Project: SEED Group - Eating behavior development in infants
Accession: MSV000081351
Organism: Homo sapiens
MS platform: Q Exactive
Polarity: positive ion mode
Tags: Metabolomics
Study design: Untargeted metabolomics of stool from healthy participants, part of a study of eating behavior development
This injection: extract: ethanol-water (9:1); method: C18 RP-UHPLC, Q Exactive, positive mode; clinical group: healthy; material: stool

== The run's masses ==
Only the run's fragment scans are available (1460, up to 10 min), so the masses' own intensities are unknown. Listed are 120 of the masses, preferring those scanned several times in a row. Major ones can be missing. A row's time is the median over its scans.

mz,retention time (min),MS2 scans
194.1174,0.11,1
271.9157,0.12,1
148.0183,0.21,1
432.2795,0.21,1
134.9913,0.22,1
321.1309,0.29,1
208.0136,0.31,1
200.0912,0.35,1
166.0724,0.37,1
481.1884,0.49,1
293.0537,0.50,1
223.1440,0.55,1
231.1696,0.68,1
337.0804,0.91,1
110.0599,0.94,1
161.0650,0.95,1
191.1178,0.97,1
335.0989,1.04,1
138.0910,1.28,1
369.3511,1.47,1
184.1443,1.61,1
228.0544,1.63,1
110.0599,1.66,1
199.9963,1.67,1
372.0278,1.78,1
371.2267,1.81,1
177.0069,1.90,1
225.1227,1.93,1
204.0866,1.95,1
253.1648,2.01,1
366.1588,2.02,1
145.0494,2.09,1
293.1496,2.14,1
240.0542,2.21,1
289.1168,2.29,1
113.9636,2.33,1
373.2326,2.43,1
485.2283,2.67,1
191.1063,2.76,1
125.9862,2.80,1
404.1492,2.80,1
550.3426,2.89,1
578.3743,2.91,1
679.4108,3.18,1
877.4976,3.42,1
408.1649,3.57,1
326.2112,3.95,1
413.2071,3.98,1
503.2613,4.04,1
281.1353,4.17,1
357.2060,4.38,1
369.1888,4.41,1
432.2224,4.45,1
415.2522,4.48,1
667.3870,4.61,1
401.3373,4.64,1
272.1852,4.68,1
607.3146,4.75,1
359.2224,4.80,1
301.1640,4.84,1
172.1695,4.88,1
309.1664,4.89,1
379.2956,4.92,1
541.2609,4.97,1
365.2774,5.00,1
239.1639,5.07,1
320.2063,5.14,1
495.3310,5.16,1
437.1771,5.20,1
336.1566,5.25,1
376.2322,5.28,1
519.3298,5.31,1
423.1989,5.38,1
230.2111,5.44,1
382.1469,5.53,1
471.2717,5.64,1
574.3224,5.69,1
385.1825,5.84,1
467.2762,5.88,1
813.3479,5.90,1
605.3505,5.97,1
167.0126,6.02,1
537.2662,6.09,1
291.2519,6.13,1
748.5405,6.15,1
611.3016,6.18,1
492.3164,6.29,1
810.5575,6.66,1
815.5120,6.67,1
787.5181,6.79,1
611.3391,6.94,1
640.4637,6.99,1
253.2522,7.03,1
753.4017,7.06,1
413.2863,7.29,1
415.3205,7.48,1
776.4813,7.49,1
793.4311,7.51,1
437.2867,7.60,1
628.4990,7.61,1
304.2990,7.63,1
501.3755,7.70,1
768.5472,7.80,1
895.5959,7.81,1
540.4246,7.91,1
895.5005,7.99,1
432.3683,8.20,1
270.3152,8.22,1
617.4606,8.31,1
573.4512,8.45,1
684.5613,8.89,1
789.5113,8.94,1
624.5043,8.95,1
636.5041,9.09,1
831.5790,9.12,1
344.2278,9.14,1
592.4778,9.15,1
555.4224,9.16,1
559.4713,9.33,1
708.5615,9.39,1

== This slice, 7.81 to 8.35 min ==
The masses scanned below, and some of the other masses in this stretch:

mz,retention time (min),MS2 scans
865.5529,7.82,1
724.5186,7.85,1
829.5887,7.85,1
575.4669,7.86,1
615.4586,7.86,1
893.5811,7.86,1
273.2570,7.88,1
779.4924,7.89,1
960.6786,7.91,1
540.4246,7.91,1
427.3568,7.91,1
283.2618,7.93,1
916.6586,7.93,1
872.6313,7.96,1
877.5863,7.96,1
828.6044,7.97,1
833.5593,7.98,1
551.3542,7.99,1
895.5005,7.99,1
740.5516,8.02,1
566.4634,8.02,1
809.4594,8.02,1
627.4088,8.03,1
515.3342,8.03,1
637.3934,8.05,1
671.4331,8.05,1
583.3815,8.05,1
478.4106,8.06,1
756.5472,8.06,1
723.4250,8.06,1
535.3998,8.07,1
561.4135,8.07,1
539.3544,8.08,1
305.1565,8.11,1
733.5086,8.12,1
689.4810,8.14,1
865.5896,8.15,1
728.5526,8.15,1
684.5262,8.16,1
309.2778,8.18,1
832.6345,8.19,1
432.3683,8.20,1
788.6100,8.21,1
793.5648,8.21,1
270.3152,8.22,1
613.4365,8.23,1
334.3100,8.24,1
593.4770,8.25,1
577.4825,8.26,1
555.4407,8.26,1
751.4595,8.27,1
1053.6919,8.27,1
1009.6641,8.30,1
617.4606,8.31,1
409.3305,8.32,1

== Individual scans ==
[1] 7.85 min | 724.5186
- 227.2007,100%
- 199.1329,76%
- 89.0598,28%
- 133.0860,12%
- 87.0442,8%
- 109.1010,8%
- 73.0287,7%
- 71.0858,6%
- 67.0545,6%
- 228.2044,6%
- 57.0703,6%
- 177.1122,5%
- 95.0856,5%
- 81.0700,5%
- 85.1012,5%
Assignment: C37H74NO12+; most likely C37H70O12 as [M+NH4]+. No structure assigned. Confidence 0.97.
Assigned peaks:
- 57.0703 = C4H9+
- 67.0545 = C5H7+
- 71.0858 = C5H11+
- 73.0287 = C3H5O2+
- 81.0700 = C6H9+
- 85.1012 = C6H13+
- 87.0442 = C4H7O2+
- 89.0598 = C4H9O2+
- 95.0856 = C7H11+
- 109.1010 = C8H13+
- 177.1122 = C8H17O4+
- 199.1329 = C11H19O3+
- 227.2007 = C14H27O2+

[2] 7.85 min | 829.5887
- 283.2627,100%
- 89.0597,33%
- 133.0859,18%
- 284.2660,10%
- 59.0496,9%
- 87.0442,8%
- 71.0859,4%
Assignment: [M+H]+ of C42H84O15; a weak lead is CCCCCCCCCCCCCCCC(=O)OCCOCCOCCOCCOCCOCCOCCOCCOCCOCCOCCOCCOCCO or something close to it. Confidence 0.64.
Assigned peaks:
- 59.0496 = C3H7O+
- 71.0859 = C5H11+
- 87.0442 = C4H7O2+
- 89.0597 = C4H9O2+
- 283.2627 = C18H35O2+

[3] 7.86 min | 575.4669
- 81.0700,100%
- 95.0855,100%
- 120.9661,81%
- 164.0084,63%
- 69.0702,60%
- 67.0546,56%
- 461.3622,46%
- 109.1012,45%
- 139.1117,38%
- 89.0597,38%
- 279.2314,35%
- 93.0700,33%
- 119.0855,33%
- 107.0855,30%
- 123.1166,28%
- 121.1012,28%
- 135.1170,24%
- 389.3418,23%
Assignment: Best ion formula, uncertain: C36H63O5+.
Assigned peaks:
- 67.0546 = C5H7+
- 69.0702 = C5H9+
- 81.0700 = C6H9+
- 93.0700 = C7H9+
- 95.0855 = C7H11+
- 107.0855 = C8H11+
- 109.1012 = C8H13+
- 119.0855 = C9H11+
- 121.1012 = C9H13+
- 123.1166 = C9H15+
- 135.1170 = C10H15+
- 139.1117 = C9H15O+
- 279.2314 = C18H31O2+
- 389.3418 = C26H45O2+
- 461.3622 = C29H49O4+

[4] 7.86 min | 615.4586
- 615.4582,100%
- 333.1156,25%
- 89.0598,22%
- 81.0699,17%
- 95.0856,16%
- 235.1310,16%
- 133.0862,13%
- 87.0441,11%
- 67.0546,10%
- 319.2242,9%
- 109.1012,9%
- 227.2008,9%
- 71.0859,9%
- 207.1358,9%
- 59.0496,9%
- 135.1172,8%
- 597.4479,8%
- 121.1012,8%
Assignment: C36H64NaO6+; most likely C36H64O6 as [M+Na]+. No structure assigned. Confidence 0.85.
Assigned peaks:
- 59.0496 = C3H7O+
- 67.0546 = C5H7+
- 71.0859 = C5H11+
- 81.0699 = C6H9+
- 87.0441 = C4H7O2+
- 95.0856 = C7H11+
- 109.1012 = C8H13+
- 121.1012 = C9H13+
- 135.1172 = C10H15+
- 207.1358 = C11H20NaO2+
- 227.2008 = C14H27O2+
- 235.1310 = C12H20NaO3+
- 319.2242 = C18H32NaO3+
- 597.4479 = C36H62NaO5+ (H2O lost)
- 615.4582 = C36H64NaO6+ (precursor)

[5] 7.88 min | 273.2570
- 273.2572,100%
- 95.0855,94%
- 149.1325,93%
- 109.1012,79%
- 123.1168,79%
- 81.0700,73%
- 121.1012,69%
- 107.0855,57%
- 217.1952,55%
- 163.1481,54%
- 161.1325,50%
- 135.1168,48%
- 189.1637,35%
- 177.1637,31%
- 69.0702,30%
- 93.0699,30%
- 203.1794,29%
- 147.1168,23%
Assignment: Ion formula C20H33+; adduct and structure open. Confidence 1.00.
Assigned peaks:
- 69.0702 = C5H9+
- 81.0700 = C6H9+
- 93.0699 = C7H9+
- 95.0855 = C7H11+
- 107.0855 = C8H11+
- 109.1012 = C8H13+
- 121.1012 = C9H13+
- 123.1168 = C9H15+
- 135.1168 = C10H15+
- 147.1168 = C11H15+
- 149.1325 = C11H17+
- 161.1325 = C12H17+
- 163.1481 = C12H19+
- 177.1637 = C13H21+ (C7H12 lost)
- 189.1637 = C14H21+ (C6H12 lost)
- 203.1794 = C15H23+ (C5H10 lost)
- 217.1952 = C16H25+ (C4H8 lost)
- 273.2572 = C20H33+ (precursor)

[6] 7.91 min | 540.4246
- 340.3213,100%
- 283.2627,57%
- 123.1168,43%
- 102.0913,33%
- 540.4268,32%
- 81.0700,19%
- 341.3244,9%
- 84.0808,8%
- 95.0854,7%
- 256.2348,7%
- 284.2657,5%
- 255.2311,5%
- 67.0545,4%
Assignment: C31H58NO6+; most likely C31H57NO6 as [M+H]+. No structure assigned. Confidence 0.95. Likely class: Fatty Acyls.
Assigned peaks:
- 67.0545 = C5H7+
- 81.0700 = C6H9+
- 84.0808 = C5H10N+
- 95.0854 = C7H11+
- 102.0913 = C5H12NO+
- 123.1168 = C9H15+
- 255.2311 = C16H31O2+
- 283.2627 = C18H35O2+
- 340.3213 = C21H42NO2+
- 540.4268 = C31H58NO6+ (precursor)
Structure candidates for C31H57NO6 [M+H]+, most likely first:
- CCCCCCCCCCCCCCCC(=O)OCCN1C(C)(C)CC(OC(=O)CCC(=O)O)CC1(C)C (in silico), p=0.23
- none of these, p=0.77

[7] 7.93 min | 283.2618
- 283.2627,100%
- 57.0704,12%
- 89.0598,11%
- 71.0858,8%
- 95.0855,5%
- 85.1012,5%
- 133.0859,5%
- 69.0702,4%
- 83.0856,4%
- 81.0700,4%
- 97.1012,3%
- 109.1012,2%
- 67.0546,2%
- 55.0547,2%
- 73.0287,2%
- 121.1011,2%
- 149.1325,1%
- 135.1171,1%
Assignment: Ion formula C18H35O2+; adduct and structure open. Possibly formed in the source. Confidence 1.00.
Assigned peaks:
- 55.0547 = C4H7+
- 57.0704 = C4H9+
- 67.0546 = C5H7+
- 69.0702 = C5H9+
- 71.0858 = C5H11+
- 73.0287 = C3H5O2+
- 81.0700 = C6H9+
- 83.0856 = C6H11+
- 85.1012 = C6H13+
- 95.0855 = C7H11+
- 97.1012 = C7H13+
- 109.1012 = C8H13+
- 121.1011 = C9H13+
- 135.1171 = C10H15+
- 149.1325 = C11H17+
- 283.2627 = C18H35O2+ (precursor)

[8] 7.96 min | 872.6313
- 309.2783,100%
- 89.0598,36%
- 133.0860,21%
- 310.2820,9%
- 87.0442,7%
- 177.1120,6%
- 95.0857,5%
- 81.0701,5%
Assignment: C44H90NO15+; most likely C44H86O15 as [M+NH4]+. No structure assigned. Confidence 0.91.
Assigned peaks:
- 81.0701 = C6H9+
- 87.0442 = C4H7O2+
- 89.0598 = C4H9O2+
- 95.0857 = C7H11+
- 177.1120 = C8H17O4+
- 309.2783 = C20H37O2+
Structure candidates for C44H86O15 [M+NH4]+, most likely first:
- CCCCCCCCC=CCCCCCCCC(=O)OCCOCCOCCOCCOCCOCCOCCOCCOCCOCCOCCOCCOCCO (in silico), p=0.20
- none of these, p=0.80

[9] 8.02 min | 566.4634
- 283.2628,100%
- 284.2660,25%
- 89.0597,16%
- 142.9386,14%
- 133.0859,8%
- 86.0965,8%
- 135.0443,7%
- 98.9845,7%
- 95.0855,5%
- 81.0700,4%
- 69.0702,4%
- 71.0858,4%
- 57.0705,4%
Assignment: [M+NH4]+ of C30H60O8; a weak lead is CCCCCCCCCCCCCCCC(=O)OCCOCCOCCOCCOCCOCCOCC or something close to it. Confidence 0.59.
Assigned peaks:
- 57.0705 = C4H9+
- 69.0702 = C5H9+
- 71.0858 = C5H11+
- 81.0700 = C6H9+
- 95.0855 = C7H11+
- 135.0443 = C8H7O2+
- 283.2628 = C18H35O2+

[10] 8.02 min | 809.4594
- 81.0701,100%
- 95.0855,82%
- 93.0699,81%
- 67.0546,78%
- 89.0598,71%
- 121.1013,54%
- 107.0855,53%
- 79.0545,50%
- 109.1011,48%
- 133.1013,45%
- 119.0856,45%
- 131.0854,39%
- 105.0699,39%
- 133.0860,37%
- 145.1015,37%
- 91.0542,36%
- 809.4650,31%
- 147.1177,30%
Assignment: Fragments with one fitting formula: 145.1015 C11H13+, 131.0854 C10H11+, 121.1013 C9H13+, 119.0856 C9H11+, 109.1011 C8H13+, 107.0855 C8H11+, 105.0699 C8H9+, 95.0855 C7H11+, 93.0699 C7H9+, 91.0542 C7H7+, 89.0598 C4H9O2+, 81.0701 C6H9+, 79.0545 C6H7+, 67.0546 C5H7+. Formula: undetermined. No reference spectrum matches.

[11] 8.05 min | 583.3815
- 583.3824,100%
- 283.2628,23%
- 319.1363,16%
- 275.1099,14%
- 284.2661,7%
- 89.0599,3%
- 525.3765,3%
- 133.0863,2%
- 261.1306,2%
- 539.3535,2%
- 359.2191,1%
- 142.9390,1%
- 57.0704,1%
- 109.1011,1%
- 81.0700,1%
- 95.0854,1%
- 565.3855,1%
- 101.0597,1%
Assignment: C30H56NaO9+; most likely C30H56O9 as [M+Na]+. No structure assigned. Confidence 0.95.
Assigned peaks:
- 57.0704 = C4H9+
- 81.0700 = C6H9+
- 89.0599 = C4H9O2+
- 95.0854 = C7H11+
- 101.0597 = C5H9O2+
- 109.1011 = C8H13+
- 261.1306 = C10H22NaO6+
- 275.1099 = C10H20NaO7+
- 283.2628 = C18H35O2+
- 319.1363 = C12H24NaO8+
- 539.3535 = C28H52NaO8+ (C2H4O lost)
- 583.3824 = C30H56NaO9+ (precursor)
Structure candidates for C30H56O9 [M+Na]+, most likely first:
- CCCCCCCCC=CCCCCCCCC(=O)OCCOCCOCCOCCOCCOCC(=O)O (in silico), p=0.21
- none of these, p=0.79

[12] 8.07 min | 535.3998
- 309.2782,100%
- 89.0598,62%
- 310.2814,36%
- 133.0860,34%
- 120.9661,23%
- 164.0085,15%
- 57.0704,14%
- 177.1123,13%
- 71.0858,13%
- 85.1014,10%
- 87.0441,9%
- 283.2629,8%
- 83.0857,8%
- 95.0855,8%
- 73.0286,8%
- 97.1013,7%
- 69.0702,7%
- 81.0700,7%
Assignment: Fragments with one fitting formula: 97.1013 C7H13+, 95.0855 C7H11+, 89.0598 C4H9O2+, 87.0441 C4H7O2+, 85.1014 C6H13+, 83.0857 C6H11+, 81.0700 C6H9+, 73.0286 C3H5O2+, 71.0858 C5H11+, 69.0702 C5H9+, 57.0704 C4H9+. Formula: undetermined. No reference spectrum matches.

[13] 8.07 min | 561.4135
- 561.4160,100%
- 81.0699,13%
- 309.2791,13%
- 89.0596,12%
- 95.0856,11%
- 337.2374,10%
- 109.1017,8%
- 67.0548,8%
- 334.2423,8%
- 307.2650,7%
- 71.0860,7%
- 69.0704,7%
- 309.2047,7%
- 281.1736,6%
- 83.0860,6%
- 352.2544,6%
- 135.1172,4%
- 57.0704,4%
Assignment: Best ion formula, uncertain: C34H57O6+. Confidence 0.74.
Assigned peaks:
- 57.0704 = C4H9+
- 67.0548 = C5H7+
- 69.0704 = C5H9+
- 71.0860 = C5H11+
- 81.0699 = C6H9+
- 83.0860 = C6H11+
- 95.0856 = C7H11+
- 109.1017 = C8H13+
- 135.1172 = C10H15+
- 281.1736 = C16H25O4+
- 309.2047 = C18H29O4+
- 309.2791 = C20H37O2+
- 337.2374 = C20H33O4+
- 561.4160 = C34H57O6+ (precursor)

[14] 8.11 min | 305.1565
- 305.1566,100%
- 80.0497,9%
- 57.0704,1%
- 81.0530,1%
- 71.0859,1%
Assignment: Ion formula C12H26NaO7+; adduct and structure open. This ion alone may not settle the call.

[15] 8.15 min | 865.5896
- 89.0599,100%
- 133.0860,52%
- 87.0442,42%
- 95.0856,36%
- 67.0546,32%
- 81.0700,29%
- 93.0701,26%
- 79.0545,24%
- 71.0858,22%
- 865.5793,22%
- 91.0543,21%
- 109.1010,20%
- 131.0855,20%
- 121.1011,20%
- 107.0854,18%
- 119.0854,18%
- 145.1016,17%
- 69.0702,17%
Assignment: C43H86NaO15+; most likely C43H86O15 as [M+Na]+. No structure assigned. This ion alone may not settle the call. Confidence 0.75.
Assigned peaks:
- 67.0546 = C5H7+
- 69.0702 = C5H9+
- 71.0858 = C5H11+
- 79.0545 = C6H7+
- 81.0700 = C6H9+
- 87.0442 = C4H7O2+
- 89.0599 = C4H9O2+
- 91.0543 = C7H7+
- 93.0701 = C7H9+
- 95.0856 = C7H11+
- 107.0854 = C8H11+
- 109.1010 = C8H13+
- 119.0854 = C9H11+
- 121.1011 = C9H13+
- 131.0855 = C10H11+
- 145.1016 = C11H13+
- 865.5793 = C43H86NaO15+ (precursor)

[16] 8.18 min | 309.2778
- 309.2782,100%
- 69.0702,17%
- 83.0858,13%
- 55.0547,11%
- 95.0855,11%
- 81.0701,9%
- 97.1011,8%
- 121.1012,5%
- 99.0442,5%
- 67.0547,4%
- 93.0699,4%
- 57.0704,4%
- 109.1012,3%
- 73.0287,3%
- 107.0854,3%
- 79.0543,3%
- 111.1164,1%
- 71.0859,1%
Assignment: Ion formula C20H37O2+; adduct and structure open. Confidence 1.00.
Assigned peaks:
- 55.0547 = C4H7+
- 57.0704 = C4H9+
- 67.0547 = C5H7+
- 69.0702 = C5H9+
- 71.0859 = C5H11+
- 73.0287 = C3H5O2+
- 79.0543 = C6H7+
- 81.0701 = C6H9+
- 83.0858 = C6H11+
- 93.0699 = C7H9+
- 95.0855 = C7H11+
- 97.1011 = C7H13+
- 99.0442 = C5H7O2+
- 107.0854 = C8H11+
- 109.1012 = C8H13+
- 111.1164 = C8H15+
- 121.1012 = C9H13+
- 309.2782 = C20H37O2+ (precursor)

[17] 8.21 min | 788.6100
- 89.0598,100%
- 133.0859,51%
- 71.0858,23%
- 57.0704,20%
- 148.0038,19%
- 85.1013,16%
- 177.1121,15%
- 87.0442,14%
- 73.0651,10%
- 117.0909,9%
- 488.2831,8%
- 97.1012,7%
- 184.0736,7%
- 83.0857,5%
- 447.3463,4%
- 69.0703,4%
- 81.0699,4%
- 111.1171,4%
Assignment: C40H86NO13+; most likely C40H82O13 as [M+NH4]+. No structure assigned. Confidence 0.98. Likely class: Organooxygen compounds.
Assigned peaks:
- 57.0704 = C4H9+
- 69.0703 = C5H9+
- 71.0858 = C5H11+
- 73.0651 = C4H9O+
- 81.0699 = C6H9+
- 83.0857 = C6H11+
- 85.1013 = C6H13+
- 87.0442 = C4H7O2+
- 89.0598 = C4H9O2+
- 97.1012 = C7H13+
- 111.1171 = C8H15+
- 117.0909 = C6H13O2+
- 177.1121 = C8H17O4+

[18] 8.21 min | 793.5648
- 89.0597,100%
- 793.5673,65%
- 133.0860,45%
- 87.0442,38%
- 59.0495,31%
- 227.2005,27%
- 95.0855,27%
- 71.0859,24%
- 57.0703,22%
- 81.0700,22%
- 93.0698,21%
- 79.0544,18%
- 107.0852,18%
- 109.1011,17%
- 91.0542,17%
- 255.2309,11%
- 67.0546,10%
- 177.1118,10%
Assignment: Comes out with scan 17, and together they fit one molecule, C40H82O13, as [M+NH4]+ there and [M+Na]+ here. The ion is then C40H82NaO13+.
Assigned peaks:
- 57.0703 = C4H9+
- 59.0495 = C3H7O+
- 67.0546 = C5H7+
- 71.0859 = C5H11+
- 79.0544 = C6H7+
- 81.0700 = C6H9+
- 87.0442 = C4H7O2+
- 89.0597 = C4H9O2+
- 91.0542 = C7H7+
- 93.0698 = C7H9+
- 95.0855 = C7H11+
- 107.0852 = C8H11+
- 109.1011 = C8H13+
- 177.1118 = C8H17O4+
- 227.2005 = C14H27O2+
- 255.2309 = C16H31O2+
- 793.5673 = C40H82NaO13+ (precursor)

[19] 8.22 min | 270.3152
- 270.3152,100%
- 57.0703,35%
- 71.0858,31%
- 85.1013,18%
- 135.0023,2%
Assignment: Ion formula C18H40N+; adduct and structure open. Confidence 1.00. Likely class: Organonitrogen compounds.
Assigned peaks:
- 57.0703 = C4H9+
- 71.0858 = C5H11+
- 85.1013 = C6H13+
- 270.3152 = C18H40N+ (precursor)

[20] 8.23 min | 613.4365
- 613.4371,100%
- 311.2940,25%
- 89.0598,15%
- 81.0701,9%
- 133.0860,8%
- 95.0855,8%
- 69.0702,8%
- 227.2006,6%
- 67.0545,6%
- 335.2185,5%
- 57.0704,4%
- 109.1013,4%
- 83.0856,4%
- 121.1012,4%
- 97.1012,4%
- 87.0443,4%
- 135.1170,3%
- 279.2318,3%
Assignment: Fragments with one fitting formula: 135.1170 C10H15+, 121.1012 C9H13+, 109.1013 C8H13+, 97.1012 C7H13+, 95.0855 C7H11+, 89.0598 C4H9O2+, 87.0443 C4H7O2+, 83.0856 C6H11+, 81.0701 C6H9+, 69.0702 C5H9+, 67.0545 C5H7+, 57.0704 C4H9+. Formula: undetermined. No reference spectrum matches.

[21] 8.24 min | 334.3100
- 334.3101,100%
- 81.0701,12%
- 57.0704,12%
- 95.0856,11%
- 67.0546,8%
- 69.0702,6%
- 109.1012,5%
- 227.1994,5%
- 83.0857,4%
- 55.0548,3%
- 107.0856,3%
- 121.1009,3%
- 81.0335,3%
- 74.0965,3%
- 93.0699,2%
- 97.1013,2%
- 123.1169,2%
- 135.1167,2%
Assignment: Ion formula C22H40NO+; adduct and structure open. Confidence 1.00. Likely class: Fatty Acyls.
Assigned peaks:
- 55.0548 = C4H7+
- 57.0704 = C4H9+
- 67.0546 = C5H7+
- 69.0702 = C5H9+
- 74.0965 = C4H12N+
- 81.0335 = C5H5O+
- 81.0701 = C6H9+
- 83.0857 = C6H11+
- 93.0699 = C7H9+
- 95.0856 = C7H11+
- 97.1013 = C7H13+
- 107.0856 = C8H11+
- 109.1012 = C8H13+
- 121.1009 = C9H13+
- 123.1169 = C9H15+
- 135.1167 = C10H15+
- 334.3101 = C22H40NO+ (precursor)

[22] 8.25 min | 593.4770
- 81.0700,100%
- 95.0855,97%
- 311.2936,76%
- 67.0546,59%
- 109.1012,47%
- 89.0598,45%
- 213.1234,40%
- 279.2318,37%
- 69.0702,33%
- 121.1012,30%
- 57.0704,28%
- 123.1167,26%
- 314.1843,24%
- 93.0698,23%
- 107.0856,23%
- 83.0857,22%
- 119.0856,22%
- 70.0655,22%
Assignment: Fragments with one fitting formula: 123.1167 C9H15+, 121.1012 C9H13+, 119.0856 C9H11+, 109.1012 C8H13+, 107.0856 C8H11+, 95.0855 C7H11+, 93.0698 C7H9+, 89.0598 C4H9O2+, 83.0857 C6H11+, 81.0700 C6H9+, 70.0655 C4H8N+, 69.0702 C5H9+, 67.0546 C5H7+, 57.0704 C4H9+. Formula: undetermined. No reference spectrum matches.

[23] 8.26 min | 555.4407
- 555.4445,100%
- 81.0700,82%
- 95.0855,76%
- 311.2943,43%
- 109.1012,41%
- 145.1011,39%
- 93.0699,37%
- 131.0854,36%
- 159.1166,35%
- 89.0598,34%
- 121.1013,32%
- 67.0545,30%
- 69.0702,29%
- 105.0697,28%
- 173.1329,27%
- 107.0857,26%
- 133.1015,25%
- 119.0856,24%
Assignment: Fragments with one fitting formula: 173.1329 C13H17+, 159.1166 C12H15+, 145.1011 C11H13+, 131.0854 C10H11+, 121.1013 C9H13+, 119.0856 C9H11+, 109.1012 C8H13+, 107.0857 C8H11+, 105.0697 C8H9+, 95.0855 C7H11+, 93.0699 C7H9+, 89.0598 C4H9O2+, 81.0700 C6H9+, 69.0702 C5H9+, 67.0545 C5H7+. Formula: undetermined. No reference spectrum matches.

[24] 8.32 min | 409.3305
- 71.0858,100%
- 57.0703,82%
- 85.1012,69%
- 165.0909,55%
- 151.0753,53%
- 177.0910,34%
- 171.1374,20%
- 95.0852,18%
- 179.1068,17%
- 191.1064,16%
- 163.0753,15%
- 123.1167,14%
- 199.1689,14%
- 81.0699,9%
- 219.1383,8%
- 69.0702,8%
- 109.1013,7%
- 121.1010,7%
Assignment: Precursor ion composition C25H45O4+; no structure assigned.
Assigned peaks:
- 57.0703 = C4H9+
- 69.0702 = C5H9+
- 71.0858 = C5H11+
- 81.0699 = C6H9+
- 85.1012 = C6H13+
- 95.0852 = C7H11+
- 109.1013 = C8H13+
- 121.1010 = C9H13+
- 123.1167 = C9H15+
- 151.0753 = C9H11O2+
- 163.0753 = C10H11O2+
- 165.0909 = C10H13O2+
- 171.1374 = C10H19O2+
- 177.0910 = C11H13O2+
- 179.1068 = C11H15O2+
- 191.1064 = C12H15O2+
- 199.1689 = C12H23O2+
- 219.1383 = C14H19O2+

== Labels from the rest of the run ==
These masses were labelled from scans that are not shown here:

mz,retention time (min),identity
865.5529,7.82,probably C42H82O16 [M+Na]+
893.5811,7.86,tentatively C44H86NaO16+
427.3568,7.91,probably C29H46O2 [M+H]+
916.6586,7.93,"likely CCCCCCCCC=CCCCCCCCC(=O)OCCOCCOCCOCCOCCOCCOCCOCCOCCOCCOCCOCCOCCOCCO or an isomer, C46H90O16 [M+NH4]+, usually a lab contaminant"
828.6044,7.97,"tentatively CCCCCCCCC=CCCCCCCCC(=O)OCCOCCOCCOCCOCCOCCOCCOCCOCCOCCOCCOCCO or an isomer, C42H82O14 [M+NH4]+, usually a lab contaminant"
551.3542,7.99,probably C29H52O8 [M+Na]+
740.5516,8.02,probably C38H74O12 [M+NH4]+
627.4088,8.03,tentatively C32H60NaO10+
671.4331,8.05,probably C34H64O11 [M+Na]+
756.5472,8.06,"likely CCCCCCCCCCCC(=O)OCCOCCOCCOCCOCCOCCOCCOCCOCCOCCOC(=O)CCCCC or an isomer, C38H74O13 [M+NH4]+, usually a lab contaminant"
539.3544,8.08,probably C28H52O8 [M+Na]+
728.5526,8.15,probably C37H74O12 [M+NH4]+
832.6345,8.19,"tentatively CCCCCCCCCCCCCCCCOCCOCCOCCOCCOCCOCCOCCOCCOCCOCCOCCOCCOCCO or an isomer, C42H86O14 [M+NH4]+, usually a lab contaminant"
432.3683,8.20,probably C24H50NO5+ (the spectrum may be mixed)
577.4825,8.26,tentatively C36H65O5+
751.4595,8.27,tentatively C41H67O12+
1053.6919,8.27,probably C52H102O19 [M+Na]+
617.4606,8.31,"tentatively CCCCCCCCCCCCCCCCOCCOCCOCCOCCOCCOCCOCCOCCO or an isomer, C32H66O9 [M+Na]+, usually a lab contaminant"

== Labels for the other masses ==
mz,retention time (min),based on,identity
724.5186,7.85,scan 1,probably C37H70O12 [M+NH4]+
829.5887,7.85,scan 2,"tentatively CCCCCCCCCCCCCCCC(=O)OCCOCCOCCOCCOCCOCCOCCOCCOCCOCCOCCOCCOCCO or an isomer, C42H84O15 [M+H]+, usually a lab contaminant"
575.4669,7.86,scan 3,tentatively C36H63O5+
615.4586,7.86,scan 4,probably C36H64O6 [M+Na]+
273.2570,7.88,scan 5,C20H33+
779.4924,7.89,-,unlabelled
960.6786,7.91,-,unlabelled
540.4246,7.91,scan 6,probably C31H57NO6 [M+H]+
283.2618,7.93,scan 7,C18H35O2+
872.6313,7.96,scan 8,probably C44H86O15 [M+NH4]+
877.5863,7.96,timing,probably [M+Na]+ of the molecule that gives 872.6313 (C44H86O15)
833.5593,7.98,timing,"probably [M+Na]+ of the molecule that gives 828.6044 (C42H82O14), usually a lab contaminant"
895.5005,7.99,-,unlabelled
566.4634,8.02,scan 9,"tentatively CCCCCCCCCCCCCCCC(=O)OCCOCCOCCOCCOCCOCCOCC or an isomer, C30H60O8 [M+NH4]+, usually a lab contaminant"
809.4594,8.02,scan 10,unlabelled
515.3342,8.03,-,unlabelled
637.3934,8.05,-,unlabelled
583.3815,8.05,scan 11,probably C30H56O9 [M+Na]+
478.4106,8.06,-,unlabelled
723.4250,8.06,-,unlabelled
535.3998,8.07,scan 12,unlabelled
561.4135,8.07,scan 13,tentatively C34H57O6+
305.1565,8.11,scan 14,probably C12H26NaO7+
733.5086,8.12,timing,probably [M+Na]+ of the molecule that gives 728.5526 (C37H74O12)
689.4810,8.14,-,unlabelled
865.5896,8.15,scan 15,probably C43H86O15 [M+Na]+
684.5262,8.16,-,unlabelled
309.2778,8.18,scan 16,C20H37O2+
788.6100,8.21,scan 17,probably C40H82O13 [M+NH4]+
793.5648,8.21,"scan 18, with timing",probably [M+Na]+ of the molecule that gives 788.6100 (C40H82O13)
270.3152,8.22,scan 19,C18H40N+
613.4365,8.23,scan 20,unlabelled
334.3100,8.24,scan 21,C22H40NO+
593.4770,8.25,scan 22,unlabelled
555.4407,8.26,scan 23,unlabelled
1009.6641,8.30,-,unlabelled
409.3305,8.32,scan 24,C25H45O4+

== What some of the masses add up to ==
- At 7.96 min, 2 masses probably come from one molecule, C44H86O15: 872.6313 [M+NH4]+ and 877.5863 [M+Na]+.
- At 7.97 min, 2 masses probably come from one molecule, tentatively CCCCCCCCC=CCCCCCCCC(=O)OCCOCCOCCOCCOCCOCCOCCOCCOCCOCCOCCOCCO or an isomer (C42H82O14), usually a lab contaminant: 828.6044 [M+NH4]+ and 833.5593 [M+Na]+.
- At 8.15 min, 2 masses probably come from one molecule, C37H74O12: 728.5526 [M+NH4]+ and 733.5086 [M+Na]+.
- At 8.21 min, 2 masses probably come from one molecule, C40H82O13: 788.6100 [M+NH4]+ and 793.5648 [M+Na]+.